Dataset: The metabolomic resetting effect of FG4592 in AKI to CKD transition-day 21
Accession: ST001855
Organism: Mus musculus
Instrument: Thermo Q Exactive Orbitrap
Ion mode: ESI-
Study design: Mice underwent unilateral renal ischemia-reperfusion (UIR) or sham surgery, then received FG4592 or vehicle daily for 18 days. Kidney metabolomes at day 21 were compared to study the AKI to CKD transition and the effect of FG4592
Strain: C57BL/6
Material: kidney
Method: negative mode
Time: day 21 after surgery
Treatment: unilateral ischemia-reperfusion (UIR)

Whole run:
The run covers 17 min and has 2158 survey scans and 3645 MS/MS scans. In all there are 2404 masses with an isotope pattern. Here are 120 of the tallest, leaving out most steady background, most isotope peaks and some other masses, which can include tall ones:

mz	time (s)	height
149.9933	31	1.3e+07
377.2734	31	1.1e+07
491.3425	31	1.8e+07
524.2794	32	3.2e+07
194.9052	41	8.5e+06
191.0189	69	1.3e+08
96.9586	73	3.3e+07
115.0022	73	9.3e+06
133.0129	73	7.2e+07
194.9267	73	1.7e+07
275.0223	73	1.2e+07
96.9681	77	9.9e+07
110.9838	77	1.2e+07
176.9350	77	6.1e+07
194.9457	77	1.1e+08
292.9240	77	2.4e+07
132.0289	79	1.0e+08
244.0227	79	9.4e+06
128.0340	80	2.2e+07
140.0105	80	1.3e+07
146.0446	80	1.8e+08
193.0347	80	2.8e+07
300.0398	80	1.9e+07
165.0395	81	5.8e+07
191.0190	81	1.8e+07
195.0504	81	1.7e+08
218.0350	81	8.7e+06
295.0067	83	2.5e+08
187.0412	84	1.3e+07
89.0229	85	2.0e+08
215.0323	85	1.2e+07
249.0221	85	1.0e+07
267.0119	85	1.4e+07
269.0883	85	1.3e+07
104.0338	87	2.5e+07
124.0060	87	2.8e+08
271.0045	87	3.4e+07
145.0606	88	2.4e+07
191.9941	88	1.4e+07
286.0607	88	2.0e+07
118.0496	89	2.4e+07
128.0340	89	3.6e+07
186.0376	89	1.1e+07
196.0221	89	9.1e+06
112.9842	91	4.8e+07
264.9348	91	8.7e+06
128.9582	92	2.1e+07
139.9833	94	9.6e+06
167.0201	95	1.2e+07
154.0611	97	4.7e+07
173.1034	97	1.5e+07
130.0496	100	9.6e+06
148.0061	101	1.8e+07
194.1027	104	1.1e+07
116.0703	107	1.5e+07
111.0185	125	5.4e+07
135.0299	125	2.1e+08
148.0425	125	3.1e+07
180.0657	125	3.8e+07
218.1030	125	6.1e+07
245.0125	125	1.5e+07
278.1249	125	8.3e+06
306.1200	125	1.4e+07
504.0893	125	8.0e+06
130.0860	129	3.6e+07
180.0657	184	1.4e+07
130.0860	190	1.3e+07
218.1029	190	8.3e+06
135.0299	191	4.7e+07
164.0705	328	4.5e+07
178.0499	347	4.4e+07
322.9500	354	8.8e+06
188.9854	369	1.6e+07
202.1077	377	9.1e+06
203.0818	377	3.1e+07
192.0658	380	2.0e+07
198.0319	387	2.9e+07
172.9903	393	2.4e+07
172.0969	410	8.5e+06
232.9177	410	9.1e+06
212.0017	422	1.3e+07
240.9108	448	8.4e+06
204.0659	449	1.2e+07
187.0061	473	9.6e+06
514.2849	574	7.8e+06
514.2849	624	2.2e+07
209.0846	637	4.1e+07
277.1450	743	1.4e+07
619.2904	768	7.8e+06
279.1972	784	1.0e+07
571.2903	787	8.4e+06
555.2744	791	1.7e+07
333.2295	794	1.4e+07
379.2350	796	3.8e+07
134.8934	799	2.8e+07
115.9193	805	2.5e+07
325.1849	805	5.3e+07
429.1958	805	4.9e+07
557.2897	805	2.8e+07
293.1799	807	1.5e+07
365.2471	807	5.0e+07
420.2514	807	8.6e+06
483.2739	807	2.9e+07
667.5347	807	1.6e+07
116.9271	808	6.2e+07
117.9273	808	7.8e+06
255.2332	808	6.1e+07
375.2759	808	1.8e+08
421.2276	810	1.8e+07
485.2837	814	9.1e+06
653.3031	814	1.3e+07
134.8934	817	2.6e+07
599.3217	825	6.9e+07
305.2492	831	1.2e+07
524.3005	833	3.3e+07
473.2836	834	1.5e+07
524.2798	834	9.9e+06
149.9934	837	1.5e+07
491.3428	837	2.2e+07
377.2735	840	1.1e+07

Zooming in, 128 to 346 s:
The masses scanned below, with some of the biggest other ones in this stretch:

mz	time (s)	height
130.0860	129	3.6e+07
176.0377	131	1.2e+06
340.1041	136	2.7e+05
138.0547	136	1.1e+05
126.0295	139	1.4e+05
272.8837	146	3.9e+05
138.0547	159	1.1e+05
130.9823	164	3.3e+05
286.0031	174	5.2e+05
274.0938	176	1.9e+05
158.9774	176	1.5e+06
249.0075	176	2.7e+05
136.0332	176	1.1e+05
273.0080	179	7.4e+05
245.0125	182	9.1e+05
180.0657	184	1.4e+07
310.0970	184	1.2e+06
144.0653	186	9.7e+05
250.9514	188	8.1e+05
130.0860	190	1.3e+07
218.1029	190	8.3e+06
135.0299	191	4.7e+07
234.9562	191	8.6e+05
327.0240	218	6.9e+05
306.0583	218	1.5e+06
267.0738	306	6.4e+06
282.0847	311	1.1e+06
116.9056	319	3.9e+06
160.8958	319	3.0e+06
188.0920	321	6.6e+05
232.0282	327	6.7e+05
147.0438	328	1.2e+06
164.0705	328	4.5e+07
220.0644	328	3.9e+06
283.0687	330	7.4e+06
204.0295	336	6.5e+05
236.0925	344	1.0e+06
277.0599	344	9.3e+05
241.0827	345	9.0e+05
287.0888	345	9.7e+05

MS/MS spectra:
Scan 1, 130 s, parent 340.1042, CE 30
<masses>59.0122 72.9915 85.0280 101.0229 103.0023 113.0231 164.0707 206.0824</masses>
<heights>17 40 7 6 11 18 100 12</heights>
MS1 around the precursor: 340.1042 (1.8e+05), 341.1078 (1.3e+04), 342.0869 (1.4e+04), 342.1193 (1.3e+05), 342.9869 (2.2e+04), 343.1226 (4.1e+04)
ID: Likely formula C15H19NO8 ([M-H]-, ion C15H18NO8-). Confidence 0.94.
Candidates for C15H19NO8 [M-H]-, with the chance of each: O=C(O)C(Cc1ccccc1)NCC(=O)C(O)C(O)C(O)C(=O)O: 0.10; other: 0.90
Assigned peaks: 59.0122 = C2H3O2-; 72.9915 = C2HO3-; 85.0280 = C4H5O2-; 101.0229 = C4H5O3-; 103.0023 = C3H3O4-; 113.0231 = C5H5O3-; 164.0707 = C9H10NO2- loss of C6H8O6; 206.0824 = C11H12NO3- loss of C4H6O5

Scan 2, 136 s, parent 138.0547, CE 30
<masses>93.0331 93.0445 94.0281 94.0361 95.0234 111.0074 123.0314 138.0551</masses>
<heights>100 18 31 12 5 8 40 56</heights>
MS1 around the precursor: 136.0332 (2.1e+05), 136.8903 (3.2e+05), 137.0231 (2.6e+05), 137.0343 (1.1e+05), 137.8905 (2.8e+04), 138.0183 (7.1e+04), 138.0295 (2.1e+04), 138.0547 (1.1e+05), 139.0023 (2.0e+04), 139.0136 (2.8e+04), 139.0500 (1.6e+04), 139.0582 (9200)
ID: Ion formula C7H8NO2-; adduct and structure open. Confidence 0.91.
Assigned peaks: 93.0331 = C6H5O- loss of CH3NO; 94.0281 = C5H4NO- loss of C2H4O; 138.0551 = C7H8NO2- (precursor)

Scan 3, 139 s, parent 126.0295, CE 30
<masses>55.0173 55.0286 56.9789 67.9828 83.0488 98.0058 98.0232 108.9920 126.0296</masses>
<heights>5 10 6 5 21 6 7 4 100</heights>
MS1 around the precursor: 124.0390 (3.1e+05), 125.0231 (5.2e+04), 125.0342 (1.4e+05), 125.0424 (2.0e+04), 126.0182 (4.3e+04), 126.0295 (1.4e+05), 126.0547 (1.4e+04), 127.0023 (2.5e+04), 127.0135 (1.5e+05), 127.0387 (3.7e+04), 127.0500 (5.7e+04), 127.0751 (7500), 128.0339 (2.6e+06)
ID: By mass alone: 55.0286 C2H3N2-, 55.0173 C3H3O-.

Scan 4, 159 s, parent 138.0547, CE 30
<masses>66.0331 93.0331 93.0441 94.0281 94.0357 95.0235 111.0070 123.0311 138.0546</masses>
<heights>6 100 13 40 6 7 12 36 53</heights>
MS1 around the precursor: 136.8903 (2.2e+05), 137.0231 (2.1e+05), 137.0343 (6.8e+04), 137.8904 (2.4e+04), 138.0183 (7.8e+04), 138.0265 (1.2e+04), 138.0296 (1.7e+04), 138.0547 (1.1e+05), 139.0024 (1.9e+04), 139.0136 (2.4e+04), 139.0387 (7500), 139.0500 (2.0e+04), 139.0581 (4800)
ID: Ion formula C7H8NO2-; adduct and structure open. Confidence 0.91.
Assigned peaks: 66.0331 = C4H4N- loss of C3H4O2; 93.0331 = C6H5O- loss of CH3NO; 94.0281 = C5H4NO- loss of C2H4O; 138.0546 = C7H8NO2- (precursor)

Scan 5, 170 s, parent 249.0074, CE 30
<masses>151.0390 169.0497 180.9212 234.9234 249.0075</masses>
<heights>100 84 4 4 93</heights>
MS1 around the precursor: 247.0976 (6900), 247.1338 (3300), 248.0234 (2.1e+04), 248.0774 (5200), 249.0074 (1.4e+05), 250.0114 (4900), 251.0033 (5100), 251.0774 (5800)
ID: Mass differences fit SO3 to 169.0497. Ranked ion formulas (unconfirmed): C8H9O7S-, score 0.48; C9H5N4O3S-, score 0.23.

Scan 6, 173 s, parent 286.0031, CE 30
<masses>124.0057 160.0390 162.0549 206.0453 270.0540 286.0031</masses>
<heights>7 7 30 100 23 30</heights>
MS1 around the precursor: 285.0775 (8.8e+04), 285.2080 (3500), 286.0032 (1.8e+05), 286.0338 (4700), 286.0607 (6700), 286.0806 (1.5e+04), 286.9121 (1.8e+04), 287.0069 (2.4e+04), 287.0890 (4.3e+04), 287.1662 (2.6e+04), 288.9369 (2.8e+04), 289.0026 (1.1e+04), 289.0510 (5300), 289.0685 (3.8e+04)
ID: Likely formula C10H9NO7S ([M-H]-, ion C10H8NO7S-). Confidence 0.97.
Assigned peaks: 160.0390 = C9H6NO2- loss of CH2O5S; 162.0549 = C9H8NO2- loss of CO5S; 206.0453 = C10H8NO4- loss of SO3; 286.0031 = C10H8NO7S- (precursor)

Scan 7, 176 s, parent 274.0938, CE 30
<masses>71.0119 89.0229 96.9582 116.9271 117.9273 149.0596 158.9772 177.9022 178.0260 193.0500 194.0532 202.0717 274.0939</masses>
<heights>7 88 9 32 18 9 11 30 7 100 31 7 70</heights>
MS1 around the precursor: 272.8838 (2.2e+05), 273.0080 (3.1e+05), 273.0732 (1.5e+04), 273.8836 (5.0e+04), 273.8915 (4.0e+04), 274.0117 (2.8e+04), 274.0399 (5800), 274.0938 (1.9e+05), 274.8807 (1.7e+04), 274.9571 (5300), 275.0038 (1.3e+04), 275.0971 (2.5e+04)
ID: By mass alone: 89.0229 C3H5O3-, 71.0119 C3H3O2-. Possible markers: 89.0229 (lactate).

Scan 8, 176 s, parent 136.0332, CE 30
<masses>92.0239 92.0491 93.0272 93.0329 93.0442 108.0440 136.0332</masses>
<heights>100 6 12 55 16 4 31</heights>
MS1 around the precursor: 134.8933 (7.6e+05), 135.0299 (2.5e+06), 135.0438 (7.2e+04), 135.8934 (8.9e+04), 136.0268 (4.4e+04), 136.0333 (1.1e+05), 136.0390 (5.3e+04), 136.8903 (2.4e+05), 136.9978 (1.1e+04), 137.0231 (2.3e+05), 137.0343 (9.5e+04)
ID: Ion formula C5H3N4O-; adduct and structure open. Confidence 0.93. Class: Imidazopyrimidines. What was isolated is the M+1 isotope of that ion. The spectrum may be mixed.

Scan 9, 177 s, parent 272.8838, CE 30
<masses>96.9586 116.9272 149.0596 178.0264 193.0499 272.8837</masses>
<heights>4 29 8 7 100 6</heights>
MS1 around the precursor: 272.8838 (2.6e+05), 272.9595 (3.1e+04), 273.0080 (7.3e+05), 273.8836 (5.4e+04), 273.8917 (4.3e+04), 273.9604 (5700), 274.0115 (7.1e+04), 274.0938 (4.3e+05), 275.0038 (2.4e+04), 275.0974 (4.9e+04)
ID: Reads as inorganic or metal-containing ion. This scan alone may not settle the call. Confidence 0.78. The spectrum may be mixed.

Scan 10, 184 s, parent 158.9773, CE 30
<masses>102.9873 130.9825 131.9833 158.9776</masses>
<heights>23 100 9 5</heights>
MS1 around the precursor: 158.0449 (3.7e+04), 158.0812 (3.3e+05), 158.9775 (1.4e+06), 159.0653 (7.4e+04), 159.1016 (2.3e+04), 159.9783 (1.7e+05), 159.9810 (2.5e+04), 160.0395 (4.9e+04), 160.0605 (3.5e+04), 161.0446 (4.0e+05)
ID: Likely magnesium adduct ion: MgC3H3O6-. Confidence 0.86.

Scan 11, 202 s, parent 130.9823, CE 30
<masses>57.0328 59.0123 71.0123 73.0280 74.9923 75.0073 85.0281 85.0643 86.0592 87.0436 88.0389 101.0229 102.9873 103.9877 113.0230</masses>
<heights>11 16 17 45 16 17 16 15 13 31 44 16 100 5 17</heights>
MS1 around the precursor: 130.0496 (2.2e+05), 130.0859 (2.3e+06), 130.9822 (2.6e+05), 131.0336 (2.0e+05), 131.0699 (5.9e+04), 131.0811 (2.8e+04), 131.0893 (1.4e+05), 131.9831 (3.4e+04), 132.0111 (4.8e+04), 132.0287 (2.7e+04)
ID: Mass differences fit CO to 102.9873. The spectrum may be mixed.

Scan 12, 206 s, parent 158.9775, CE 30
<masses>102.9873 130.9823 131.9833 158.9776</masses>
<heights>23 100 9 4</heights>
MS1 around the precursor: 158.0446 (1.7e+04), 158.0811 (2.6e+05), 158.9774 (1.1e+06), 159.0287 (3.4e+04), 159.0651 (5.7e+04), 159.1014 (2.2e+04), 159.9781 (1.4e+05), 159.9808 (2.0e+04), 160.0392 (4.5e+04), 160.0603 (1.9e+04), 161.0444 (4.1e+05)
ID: Likely magnesium adduct ion: MgC3H3O6-. Confidence 0.86.

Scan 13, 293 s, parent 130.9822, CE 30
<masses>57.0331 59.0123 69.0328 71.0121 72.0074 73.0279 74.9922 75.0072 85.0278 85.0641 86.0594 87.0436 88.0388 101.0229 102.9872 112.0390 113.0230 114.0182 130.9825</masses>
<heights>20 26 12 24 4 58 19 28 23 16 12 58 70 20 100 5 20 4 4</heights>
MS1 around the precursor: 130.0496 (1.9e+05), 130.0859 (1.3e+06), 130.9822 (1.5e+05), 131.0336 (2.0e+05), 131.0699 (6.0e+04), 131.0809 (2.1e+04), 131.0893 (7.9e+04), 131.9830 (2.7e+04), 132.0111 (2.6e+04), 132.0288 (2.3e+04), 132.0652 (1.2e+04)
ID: Mass differences fit CO to 102.9872. The spectrum may be mixed.

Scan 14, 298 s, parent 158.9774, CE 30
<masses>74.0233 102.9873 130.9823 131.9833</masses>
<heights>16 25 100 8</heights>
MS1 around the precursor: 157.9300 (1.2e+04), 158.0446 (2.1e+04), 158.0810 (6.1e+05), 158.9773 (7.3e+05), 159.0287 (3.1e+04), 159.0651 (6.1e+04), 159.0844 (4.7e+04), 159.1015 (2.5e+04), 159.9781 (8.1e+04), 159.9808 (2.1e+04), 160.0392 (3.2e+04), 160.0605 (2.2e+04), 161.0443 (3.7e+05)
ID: Likely magnesium adduct ion: MgC3H3O6-. This scan alone may not settle the call. Confidence 0.84.

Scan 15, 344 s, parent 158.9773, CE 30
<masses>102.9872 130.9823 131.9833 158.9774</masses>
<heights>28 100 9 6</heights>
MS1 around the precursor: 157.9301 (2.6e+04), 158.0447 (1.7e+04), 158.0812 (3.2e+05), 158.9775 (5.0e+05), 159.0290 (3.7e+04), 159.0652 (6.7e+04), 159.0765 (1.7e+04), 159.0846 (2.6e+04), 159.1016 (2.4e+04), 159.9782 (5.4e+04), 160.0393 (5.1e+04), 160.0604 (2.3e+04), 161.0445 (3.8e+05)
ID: Likely magnesium adduct ion: MgC3H3O6-. Confidence 0.86.

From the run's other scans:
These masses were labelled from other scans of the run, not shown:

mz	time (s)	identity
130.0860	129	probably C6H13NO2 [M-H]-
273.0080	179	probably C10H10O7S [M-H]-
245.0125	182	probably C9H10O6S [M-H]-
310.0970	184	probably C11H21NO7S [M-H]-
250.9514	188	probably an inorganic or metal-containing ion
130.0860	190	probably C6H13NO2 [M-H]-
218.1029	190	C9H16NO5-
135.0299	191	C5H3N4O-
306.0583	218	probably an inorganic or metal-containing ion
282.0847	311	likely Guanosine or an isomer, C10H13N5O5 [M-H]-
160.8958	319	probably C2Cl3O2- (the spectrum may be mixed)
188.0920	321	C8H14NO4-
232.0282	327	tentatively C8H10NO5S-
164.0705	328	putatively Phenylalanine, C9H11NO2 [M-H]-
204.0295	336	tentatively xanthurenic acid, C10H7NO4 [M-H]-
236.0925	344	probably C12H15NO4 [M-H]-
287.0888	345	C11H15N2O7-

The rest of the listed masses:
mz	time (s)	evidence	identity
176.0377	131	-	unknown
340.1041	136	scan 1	probably C15H19NO8 [M-H]-
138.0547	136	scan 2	C7H8NO2-
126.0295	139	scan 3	unknown
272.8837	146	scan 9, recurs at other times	probably an inorganic or metal-containing ion (perhaps background, or a peak's tail)
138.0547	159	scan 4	C7H8NO2-
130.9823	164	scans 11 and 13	unknown
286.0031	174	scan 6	probably C10H9NO7S [M-H]-
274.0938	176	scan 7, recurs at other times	unknown (perhaps background, or a peak's tail)
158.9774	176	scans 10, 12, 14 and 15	probably a magnesium adduct ion
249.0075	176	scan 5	unknown
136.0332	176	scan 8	perhaps an isotope peak of C5H3N4O-
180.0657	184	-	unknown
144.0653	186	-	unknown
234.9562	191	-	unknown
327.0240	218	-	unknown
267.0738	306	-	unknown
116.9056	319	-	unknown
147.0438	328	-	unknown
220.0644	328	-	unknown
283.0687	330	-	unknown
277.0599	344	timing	probably [M+Cl]- of the molecule that gives 287.0888 (C10H14N2O5)
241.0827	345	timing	probably [M-H]- of the molecule that gives 287.0888 (C10H14N2O5)

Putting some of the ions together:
- At 345 s, 3 masses probably come from one molecule, C10H14N2O5: 287.0888 [M+HCOO]-, 241.0827 [M-H]- and 277.0599 [M+Cl]-.